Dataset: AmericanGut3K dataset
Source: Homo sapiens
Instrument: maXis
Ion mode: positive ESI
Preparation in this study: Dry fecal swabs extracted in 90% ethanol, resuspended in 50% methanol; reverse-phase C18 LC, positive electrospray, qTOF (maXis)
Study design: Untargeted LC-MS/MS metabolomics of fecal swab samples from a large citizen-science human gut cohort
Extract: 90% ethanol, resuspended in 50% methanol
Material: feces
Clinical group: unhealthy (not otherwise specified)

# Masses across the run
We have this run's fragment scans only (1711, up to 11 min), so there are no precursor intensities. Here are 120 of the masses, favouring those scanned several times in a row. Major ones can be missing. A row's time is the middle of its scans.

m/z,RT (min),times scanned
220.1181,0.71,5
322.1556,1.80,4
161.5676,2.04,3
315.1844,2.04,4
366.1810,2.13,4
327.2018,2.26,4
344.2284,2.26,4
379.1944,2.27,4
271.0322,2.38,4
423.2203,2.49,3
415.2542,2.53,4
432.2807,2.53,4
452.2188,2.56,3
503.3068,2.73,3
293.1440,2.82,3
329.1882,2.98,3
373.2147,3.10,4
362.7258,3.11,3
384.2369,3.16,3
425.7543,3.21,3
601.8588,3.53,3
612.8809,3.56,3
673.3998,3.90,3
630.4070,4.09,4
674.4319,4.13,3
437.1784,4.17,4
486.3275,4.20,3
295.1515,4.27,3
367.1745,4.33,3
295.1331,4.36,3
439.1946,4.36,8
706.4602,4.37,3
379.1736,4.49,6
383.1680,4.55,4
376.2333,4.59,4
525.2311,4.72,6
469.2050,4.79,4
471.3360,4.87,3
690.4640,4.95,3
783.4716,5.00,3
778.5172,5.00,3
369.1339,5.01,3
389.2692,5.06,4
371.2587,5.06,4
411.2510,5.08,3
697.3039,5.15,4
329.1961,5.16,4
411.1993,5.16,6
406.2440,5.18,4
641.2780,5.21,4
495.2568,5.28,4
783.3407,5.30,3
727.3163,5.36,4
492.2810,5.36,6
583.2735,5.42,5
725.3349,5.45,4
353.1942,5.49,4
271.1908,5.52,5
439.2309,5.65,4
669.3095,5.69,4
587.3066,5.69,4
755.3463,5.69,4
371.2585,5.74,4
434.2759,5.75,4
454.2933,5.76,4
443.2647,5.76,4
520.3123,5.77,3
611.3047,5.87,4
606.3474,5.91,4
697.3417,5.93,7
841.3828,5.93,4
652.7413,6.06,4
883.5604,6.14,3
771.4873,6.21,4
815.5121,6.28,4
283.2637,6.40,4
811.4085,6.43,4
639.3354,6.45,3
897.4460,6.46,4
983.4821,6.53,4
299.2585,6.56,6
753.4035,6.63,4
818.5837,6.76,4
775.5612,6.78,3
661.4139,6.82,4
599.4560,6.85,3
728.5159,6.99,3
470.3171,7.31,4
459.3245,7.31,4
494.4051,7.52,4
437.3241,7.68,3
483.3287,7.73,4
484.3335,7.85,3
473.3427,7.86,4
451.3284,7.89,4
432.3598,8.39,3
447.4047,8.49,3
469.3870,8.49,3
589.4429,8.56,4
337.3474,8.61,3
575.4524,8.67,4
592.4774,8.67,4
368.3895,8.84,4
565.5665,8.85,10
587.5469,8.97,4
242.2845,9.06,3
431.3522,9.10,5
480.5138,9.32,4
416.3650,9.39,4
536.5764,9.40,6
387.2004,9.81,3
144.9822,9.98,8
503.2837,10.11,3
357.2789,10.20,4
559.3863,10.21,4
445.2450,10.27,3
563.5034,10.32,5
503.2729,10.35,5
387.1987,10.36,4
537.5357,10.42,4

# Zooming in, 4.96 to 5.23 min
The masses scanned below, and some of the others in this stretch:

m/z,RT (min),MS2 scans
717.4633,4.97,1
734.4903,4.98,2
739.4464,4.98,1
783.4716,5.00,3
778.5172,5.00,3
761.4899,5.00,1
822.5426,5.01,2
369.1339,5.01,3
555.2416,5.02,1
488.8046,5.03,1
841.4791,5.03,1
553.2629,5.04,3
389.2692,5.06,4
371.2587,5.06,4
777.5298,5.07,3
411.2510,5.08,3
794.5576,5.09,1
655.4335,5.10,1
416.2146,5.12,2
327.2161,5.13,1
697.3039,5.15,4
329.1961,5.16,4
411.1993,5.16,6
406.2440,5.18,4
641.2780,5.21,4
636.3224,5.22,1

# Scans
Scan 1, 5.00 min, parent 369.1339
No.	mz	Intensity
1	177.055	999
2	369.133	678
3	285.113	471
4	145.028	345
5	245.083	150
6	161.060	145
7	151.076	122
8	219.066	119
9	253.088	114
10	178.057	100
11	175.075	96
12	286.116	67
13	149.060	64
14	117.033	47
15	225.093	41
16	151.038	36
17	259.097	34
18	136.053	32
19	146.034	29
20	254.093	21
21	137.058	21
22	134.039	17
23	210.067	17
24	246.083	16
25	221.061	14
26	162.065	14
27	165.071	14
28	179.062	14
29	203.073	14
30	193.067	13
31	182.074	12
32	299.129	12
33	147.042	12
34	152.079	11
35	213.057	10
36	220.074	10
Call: [M+H]+ of curcumin (C21H20O6); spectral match. COc1cc(C=CC(=O)CC(=O)C=Cc2ccc(O)c(OC)c2)ccc1O The spectrum does not separate it from COc1cc(C=CC(=O)C=C(O)C=Cc2ccc(O)c(OC)c2)ccc1O. (Diarylheptanoids).
Annotated peaks: 117.033 C8H5O+ | 145.028 C9H5O2+ | 149.060 C9H9O2+ | 151.038 C8H7O3+ | 151.076 C9H11O2+ | 161.060 C10H9O2+ | 175.075 C11H11O2+ (C10H10O4 lost) | 177.055 C10H9O3+ (C11H12O3 lost) | 219.066 C12H11O4+ (C9H10O2 lost) | 221.061 C15H9O2+ (C6H12O4 lost) | 259.097 C15H15O4+ (C6H6O2 lost) | 285.113 C17H17O4+ (C4H4O2 lost) | 369.133 C21H21O6+ (precursor)

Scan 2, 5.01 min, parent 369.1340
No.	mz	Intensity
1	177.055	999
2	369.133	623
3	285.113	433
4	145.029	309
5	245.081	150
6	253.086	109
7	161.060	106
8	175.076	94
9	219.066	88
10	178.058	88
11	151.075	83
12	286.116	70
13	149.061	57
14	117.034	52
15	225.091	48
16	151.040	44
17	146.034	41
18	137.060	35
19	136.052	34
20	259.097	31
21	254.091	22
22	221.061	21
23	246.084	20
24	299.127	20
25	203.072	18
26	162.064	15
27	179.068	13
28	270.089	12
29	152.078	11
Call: Neutral formula C21H20O6 ([M+H]+); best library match curcumin, SMILES COc1cc(C=CC(=O)CC(=O)C=Cc2ccc(O)c(OC)c2)ccc1O. The isomer COc1ccc(C=CC(=O)CC(=O)C=Cc2cccc(O)c2OC)cc1O fits about as well. Compound class: Diarylheptanoids.
Annotated peaks: 117.034 C8H5O+ | 137.060 C8H9O2+ | 145.029 C9H5O2+ | 151.075 C9H11O2+ | 161.060 C10H9O2+ | 177.055 C10H9O3+ (C11H12O3 lost) | 219.066 C12H11O4+ (C9H10O2 lost) | 225.091 C15H13O2+ (C6H8O4 lost) | 245.081 C14H13O4+ (C7H8O2 lost) | 253.086 C16H13O3+ (C5H8O3 lost) | 259.097 C15H15O4+ (C6H6O2 lost) | 285.113 C17H17O4+ (C4H4O2 lost) | 299.127 C18H19O4+ (C3H2O2 lost) | 369.133 C21H21O6+ (precursor)

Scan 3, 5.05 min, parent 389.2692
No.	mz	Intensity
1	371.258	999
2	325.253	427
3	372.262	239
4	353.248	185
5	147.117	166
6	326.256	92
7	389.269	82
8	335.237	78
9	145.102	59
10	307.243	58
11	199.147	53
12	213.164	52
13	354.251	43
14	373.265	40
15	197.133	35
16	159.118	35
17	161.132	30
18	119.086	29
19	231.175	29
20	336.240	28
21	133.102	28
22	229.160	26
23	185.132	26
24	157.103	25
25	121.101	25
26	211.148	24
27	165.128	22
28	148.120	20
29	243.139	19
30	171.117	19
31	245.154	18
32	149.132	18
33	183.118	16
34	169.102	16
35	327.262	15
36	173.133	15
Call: The ion is C24H37O4+. Likely class: Steroids and steroid derivatives. May be an in-source fragment.
Annotated peaks: 147.117 C11H15+ | 199.147 C15H19+ (C9H18O4 lost) | 213.164 C16H21+ (C8H16O4 lost) | 307.243 C23H31+ | 325.253 C23H33O+ (CH2O2 + H2O lost) | 335.237 C24H31O+ (3 H2O lost) | 353.248 C24H33O2+ (2 H2O lost) | 371.258 C24H35O3+ (H2O lost) | 389.269 C24H37O4+ (precursor)

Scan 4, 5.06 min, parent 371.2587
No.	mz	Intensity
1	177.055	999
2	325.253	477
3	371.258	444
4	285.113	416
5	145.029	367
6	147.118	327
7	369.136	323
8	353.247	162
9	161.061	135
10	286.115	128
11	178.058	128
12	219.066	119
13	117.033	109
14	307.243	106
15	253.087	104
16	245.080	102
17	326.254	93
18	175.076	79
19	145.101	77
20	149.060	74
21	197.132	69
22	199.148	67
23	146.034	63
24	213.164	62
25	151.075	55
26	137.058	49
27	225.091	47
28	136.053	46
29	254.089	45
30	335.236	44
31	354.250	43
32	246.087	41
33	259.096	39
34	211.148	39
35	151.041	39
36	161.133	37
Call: The ion is C24H35O3+. Likely class: Steroids and steroid derivatives. May be an in-source fragment.
Annotated peaks: 117.033 C8H5O+ | 137.058 C8H9O2+ | 145.029 C9H5O2+ | 145.101 C11H13+ | 149.060 C9H9O2+ | 151.075 C9H11O2+ | 175.076 C11H11O2+ (C13H24O lost) | 177.055 C10H9O3+ (C14H26 lost) | 197.132 C15H17+ (C9H18O3 lost) | 199.148 C15H19+ (C9H16O3 lost) | 213.164 C16H21+ (C8H14O3 lost) | 307.243 C23H31+ (CH2O2 + H2O lost) | 325.253 C23H33O+ (CH2O2 lost) | 335.236 C24H31O+ (2 H2O lost) | 353.247 C24H33O2+ (H2O lost) | 371.258 C24H35O3+ (precursor)

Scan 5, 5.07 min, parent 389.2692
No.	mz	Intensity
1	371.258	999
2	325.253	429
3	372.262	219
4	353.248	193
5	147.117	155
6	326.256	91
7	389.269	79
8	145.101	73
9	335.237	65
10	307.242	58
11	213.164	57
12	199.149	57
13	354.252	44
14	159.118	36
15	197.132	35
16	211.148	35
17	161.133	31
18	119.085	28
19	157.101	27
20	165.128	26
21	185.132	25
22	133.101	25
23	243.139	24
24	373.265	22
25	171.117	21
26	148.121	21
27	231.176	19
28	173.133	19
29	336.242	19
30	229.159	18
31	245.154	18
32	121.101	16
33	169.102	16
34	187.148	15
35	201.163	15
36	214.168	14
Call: The ion is C24H37O4+. Likely class: Steroids and steroid derivatives.
Annotated peaks: 145.101 C11H13+ | 147.117 C11H15+ | 199.149 C15H19+ (C9H18O4 lost) | 213.164 C16H21+ (C8H16O4 lost) | 307.242 C23H31+ | 325.253 C23H33O+ (CH2O2 + H2O lost) | 335.237 C24H31O+ (3 H2O lost) | 353.248 C24H33O2+ (2 H2O lost) | 371.258 C24H35O3+ (H2O lost) | 389.269 C24H37O4+ (precursor)

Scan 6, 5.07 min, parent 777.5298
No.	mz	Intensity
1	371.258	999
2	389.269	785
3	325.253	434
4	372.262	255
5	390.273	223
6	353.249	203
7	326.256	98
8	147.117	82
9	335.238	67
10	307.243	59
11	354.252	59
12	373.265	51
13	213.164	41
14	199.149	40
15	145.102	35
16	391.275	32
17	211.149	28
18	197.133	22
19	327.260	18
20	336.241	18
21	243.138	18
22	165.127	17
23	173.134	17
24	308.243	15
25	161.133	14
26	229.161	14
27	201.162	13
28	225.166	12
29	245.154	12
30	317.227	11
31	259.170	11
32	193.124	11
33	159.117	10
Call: The ion is C48H73O8+. Likely class: Steroids and steroid derivatives.
Annotated peaks: 147.117 C11H15+ | 213.164 C16H21+ | 307.243 C23H31+ | 325.253 C23H33O+ | 335.238 C24H31O+ | 353.249 C24H33O2+ | 371.258 C24H35O3+ | 389.269 C24H37O4+

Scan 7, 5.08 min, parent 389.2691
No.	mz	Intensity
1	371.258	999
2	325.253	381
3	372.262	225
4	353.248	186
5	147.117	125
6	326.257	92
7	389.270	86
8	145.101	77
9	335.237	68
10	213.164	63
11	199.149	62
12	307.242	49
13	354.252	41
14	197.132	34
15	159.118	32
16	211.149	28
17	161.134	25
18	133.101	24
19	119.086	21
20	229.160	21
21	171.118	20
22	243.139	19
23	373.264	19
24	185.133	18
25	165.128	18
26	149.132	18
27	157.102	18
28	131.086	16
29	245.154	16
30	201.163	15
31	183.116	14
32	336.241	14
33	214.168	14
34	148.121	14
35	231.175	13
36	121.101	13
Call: The ion is C24H37O4+. Likely class: Steroids and steroid derivatives.
Annotated peaks: 145.101 C11H13+ | 147.117 C11H15+ | 199.149 C15H19+ (C9H18O4 lost) | 213.164 C16H21+ (C8H16O4 lost) | 307.242 C23H31+ | 325.253 C23H33O+ (CH2O2 + H2O lost) | 335.237 C24H31O+ (3 H2O lost) | 353.248 C24H33O2+ (2 H2O lost) | 371.258 C24H35O3+ (H2O lost) | 389.270 C24H37O4+ (precursor)

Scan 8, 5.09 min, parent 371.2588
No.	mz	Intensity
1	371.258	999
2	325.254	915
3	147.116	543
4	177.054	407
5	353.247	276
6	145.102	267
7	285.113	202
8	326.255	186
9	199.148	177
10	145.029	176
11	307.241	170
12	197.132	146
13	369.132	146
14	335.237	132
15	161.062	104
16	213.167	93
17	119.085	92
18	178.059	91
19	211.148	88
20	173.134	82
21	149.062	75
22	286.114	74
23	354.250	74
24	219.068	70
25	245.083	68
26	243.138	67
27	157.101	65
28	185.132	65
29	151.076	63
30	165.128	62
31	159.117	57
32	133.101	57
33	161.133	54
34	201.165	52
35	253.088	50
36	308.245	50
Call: The ion is C24H35O3+. Likely class: Steroids and steroid derivatives.
Annotated peaks: 119.085 C9H11+ | 145.029 C9H5O2+ | 147.116 C11H15+ | 151.076 C9H11O2+ | 157.101 C12H13+ | 159.117 C12H15+ | 161.133 C12H17+ | 165.128 C11H17O+ | 177.054 C10H9O3+ (C14H26 lost) | 185.132 C14H17+ (C10H18O3 lost) | 197.132 C15H17+ (C9H18O3 lost) | 199.148 C15H19+ (C9H16O3 lost) | 211.148 C16H19+ (C8H16O3 lost) | 243.138 C16H19O2+ (C8H16O lost) | 307.241 C23H31+ (CH2O2 + H2O lost) | 325.254 C23H33O+ (CH2O2 lost) | 335.237 C24H31O+ (2 H2O lost) | 353.247 C24H33O2+ (H2O lost) | 371.258 C24H35O3+ (precursor)

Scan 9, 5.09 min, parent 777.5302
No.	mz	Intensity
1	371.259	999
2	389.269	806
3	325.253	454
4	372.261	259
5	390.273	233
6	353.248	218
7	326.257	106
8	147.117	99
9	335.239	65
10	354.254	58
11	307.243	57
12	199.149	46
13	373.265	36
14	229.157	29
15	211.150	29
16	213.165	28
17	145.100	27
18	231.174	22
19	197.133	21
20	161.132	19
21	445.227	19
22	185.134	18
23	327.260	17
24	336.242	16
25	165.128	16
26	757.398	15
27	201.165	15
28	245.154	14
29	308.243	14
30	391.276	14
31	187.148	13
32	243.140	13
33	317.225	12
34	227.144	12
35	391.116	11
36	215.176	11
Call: The ion is C48H73O8+. Likely class: Steroids and steroid derivatives.
Annotated peaks: 147.117 C11H15+ | 199.149 C15H19+ | 325.253 C23H33O+ | 353.248 C24H33O2+ | 371.259 C24H35O3+ | 389.269 C24H37O4+

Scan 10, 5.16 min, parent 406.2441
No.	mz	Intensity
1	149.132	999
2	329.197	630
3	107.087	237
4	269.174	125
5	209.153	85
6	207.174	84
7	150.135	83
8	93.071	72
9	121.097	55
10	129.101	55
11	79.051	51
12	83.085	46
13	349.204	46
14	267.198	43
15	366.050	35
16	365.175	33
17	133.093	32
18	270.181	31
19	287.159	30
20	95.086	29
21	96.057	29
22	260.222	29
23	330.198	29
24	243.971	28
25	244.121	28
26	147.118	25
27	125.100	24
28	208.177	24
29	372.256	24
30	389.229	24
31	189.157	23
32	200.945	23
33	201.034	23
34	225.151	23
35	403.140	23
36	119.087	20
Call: C19H36NO8+; most likely C19H32O8 as [M+NH4]+. No structure assigned. Likely class: Carboxylic acids and derivatives.
Annotated peaks: 83.085 C6H11+ | 149.132 C11H17+ | 207.174 C14H23O+ (C5H13NO7 lost) | 209.153 C13H21O2+ (C6H15NO6 lost) | 269.174 C15H25O4+ (C4H11NO4 lost) | 329.197 C17H29O6+ (C2H7NO2 lost)

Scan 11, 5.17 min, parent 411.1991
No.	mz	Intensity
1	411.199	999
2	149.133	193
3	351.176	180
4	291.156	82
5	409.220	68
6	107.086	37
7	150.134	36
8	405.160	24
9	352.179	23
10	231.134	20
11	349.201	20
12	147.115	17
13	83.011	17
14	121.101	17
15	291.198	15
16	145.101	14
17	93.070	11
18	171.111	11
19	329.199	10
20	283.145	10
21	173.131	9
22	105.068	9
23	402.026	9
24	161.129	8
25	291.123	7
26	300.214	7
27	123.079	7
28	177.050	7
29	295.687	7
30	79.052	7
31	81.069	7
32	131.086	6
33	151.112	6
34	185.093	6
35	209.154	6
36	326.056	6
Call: Appears at about the same time as scan 10, and together they fit one molecule, C19H32O8, as [M+NH4]+ there and [M+Na]+ here. That would make the ion C19H32NaO8+.
Annotated peaks: 83.011 C2H4NaO2+ | 93.070 C7H9+ | 107.086 C8H11+ | 121.101 C9H13+ | 145.101 C11H13+ | 149.133 C11H17+ | 173.131 C13H17+ | 231.134 C13H20NaO2+ (C6H12O6 lost) | 291.156 C15H24NaO4+ (C4H8O4 lost) | 351.176 C17H28NaO6+ (C2H4O2 lost) | 411.199 C19H32NaO8+ (precursor)

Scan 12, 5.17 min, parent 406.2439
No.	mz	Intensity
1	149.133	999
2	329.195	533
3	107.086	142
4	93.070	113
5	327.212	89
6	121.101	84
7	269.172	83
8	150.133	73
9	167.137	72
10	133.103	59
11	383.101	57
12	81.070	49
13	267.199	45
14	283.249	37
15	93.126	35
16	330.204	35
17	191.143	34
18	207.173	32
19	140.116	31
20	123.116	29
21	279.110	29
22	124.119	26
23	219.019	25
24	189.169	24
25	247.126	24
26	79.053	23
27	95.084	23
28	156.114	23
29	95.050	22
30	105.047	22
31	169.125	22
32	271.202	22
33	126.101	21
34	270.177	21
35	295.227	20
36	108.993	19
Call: C19H36NO8+; most likely C19H32O8 as [M+NH4]+. No structure assigned. Likely class: Carboxylic acids and derivatives.
Annotated peaks: 81.070 C6H9+ | 93.070 C7H9+ | 121.101 C9H13+ | 149.133 C11H17+ | 269.172 C15H25O4+ (C4H11NO4 lost) | 329.195 C17H29O6+ (C2H7NO2 lost)

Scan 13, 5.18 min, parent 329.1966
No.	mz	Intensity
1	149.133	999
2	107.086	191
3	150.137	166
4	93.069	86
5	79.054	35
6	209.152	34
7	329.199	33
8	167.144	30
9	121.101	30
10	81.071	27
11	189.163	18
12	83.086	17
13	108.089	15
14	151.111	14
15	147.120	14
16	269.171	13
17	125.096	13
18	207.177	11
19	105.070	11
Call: C17H29O6+; most likely C17H28O6 as [M+H]+. No structure assigned. Likely class: Carboxylic acids and derivatives.
Annotated peaks: 93.069 C7H9+ | 107.086 C8H11+ | 149.133 C11H17+ (C6H12O6 lost) | 329.199 C17H29O6+ (precursor)

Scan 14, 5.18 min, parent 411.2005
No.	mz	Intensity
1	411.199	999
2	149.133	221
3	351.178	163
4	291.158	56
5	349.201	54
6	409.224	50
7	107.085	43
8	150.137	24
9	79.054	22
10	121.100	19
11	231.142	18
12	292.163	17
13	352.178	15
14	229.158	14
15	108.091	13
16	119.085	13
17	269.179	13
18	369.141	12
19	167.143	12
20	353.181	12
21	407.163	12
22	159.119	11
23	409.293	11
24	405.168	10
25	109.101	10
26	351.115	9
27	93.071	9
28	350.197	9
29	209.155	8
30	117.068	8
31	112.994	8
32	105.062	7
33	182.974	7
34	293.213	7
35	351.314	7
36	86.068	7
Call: Appears at about the same time as scan 10, and together they fit one molecule, C19H32O8, as [M+NH4]+ there and [M+Na]+ here. That would make the ion C19H32NaO8+.
Annotated peaks: 79.054 C6H7+ | 107.085 C8H11+ | 109.101 C8H13+ | 119.085 C9H11+ | 121.100 C9H13+ | 149.133 C11H17+ | 167.143 C11H19O+ | 229.158 C16H21O+ | 351.178 C17H28NaO6+ (C2H4O2 lost) | 411.199 C19H32NaO8+ (precursor)

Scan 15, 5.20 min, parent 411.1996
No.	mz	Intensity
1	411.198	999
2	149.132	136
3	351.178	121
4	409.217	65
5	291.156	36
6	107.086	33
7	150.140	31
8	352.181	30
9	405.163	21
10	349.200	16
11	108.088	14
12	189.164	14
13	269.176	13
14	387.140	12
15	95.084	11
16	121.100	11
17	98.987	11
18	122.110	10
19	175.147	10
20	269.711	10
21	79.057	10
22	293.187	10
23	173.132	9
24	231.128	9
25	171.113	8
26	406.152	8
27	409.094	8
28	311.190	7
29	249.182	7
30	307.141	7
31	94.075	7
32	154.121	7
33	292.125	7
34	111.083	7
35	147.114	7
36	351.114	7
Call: Comes out with scan 10, and the two masses fit one molecule, C19H32O8, as [M+NH4]+ there and [M+Na]+ here. The ion is then C19H32NaO8+.
Annotated peaks: 107.086 C8H11+ | 121.100 C9H13+ | 149.132 C11H17+ | 173.132 C13H17+ | 175.147 C13H19+ | 189.164 C14H21+ | 249.182 C14H26NaO2+ (C5H6O6 lost) | 291.156 C15H24NaO4+ (C4H8O4 lost) | 351.178 C17H28NaO6+ (C2H4O2 lost) | 411.198 C19H32NaO8+ (precursor)

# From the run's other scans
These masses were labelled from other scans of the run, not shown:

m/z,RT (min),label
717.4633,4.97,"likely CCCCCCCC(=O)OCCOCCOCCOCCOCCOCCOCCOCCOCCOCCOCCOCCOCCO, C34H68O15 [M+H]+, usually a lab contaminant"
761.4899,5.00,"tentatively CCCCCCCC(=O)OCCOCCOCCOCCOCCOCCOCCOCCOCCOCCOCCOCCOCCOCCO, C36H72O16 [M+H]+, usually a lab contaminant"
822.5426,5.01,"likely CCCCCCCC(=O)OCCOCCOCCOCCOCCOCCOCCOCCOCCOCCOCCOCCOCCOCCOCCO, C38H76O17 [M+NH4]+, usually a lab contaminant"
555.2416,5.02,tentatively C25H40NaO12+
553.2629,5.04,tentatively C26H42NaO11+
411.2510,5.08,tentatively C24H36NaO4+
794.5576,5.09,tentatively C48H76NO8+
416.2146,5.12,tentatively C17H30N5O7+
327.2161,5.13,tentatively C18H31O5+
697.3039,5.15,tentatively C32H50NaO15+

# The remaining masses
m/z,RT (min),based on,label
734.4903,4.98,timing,"probably [M+NH4]+ of the molecule that gives 717.4633 (C34H68O15), usually a lab contaminant"
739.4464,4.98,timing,"probably [M+Na]+ of the molecule that gives 717.4633 (C34H68O15), usually a lab contaminant"
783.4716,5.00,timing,"probably [M+Na]+ of the molecule that gives 761.4899 (C36H72O16), usually a lab contaminant"
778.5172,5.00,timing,"probably [M+NH4]+ of the molecule that gives 761.4899 (C36H72O16), usually a lab contaminant"
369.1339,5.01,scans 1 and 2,"putatively curcumin or an isomer, C21H20O6 [M+H]+"
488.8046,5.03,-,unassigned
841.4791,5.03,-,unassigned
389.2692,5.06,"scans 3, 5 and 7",C24H37O4+
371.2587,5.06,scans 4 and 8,C24H35O3+
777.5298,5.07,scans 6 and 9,C48H73O8+
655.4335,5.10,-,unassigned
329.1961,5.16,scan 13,probably C17H28O6 [M+H]+
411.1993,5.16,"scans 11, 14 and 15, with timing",probably [M+Na]+ of the molecule that gives 406.2440 (C19H32O8)
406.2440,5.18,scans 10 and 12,probably C19H32O8 [M+NH4]+
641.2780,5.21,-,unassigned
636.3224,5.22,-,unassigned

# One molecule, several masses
- At 4.97 min, 3 masses probably come from one molecule, likely CCCCCCCC(=O)OCCOCCOCCOCCOCCOCCOCCOCCOCCOCCOCCOCCOCCO (C34H68O15), usually a lab contaminant: 717.4633 [M+H]+, 739.4464 [M+Na]+ and 734.4903 [M+NH4]+.
- At 5.00 min, 3 masses probably come from one molecule, tentatively CCCCCCCC(=O)OCCOCCOCCOCCOCCOCCOCCOCCOCCOCCOCCOCCOCCOCCO (C36H72O16), usually a lab contaminant: 761.4899 [M+H]+, 783.4716 [M+Na]+ and 778.5172 [M+NH4]+.
- At 5.18 min, 2 masses probably come from one molecule, C19H32O8: 406.2440 [M+NH4]+ and 411.1993 [M+Na]+.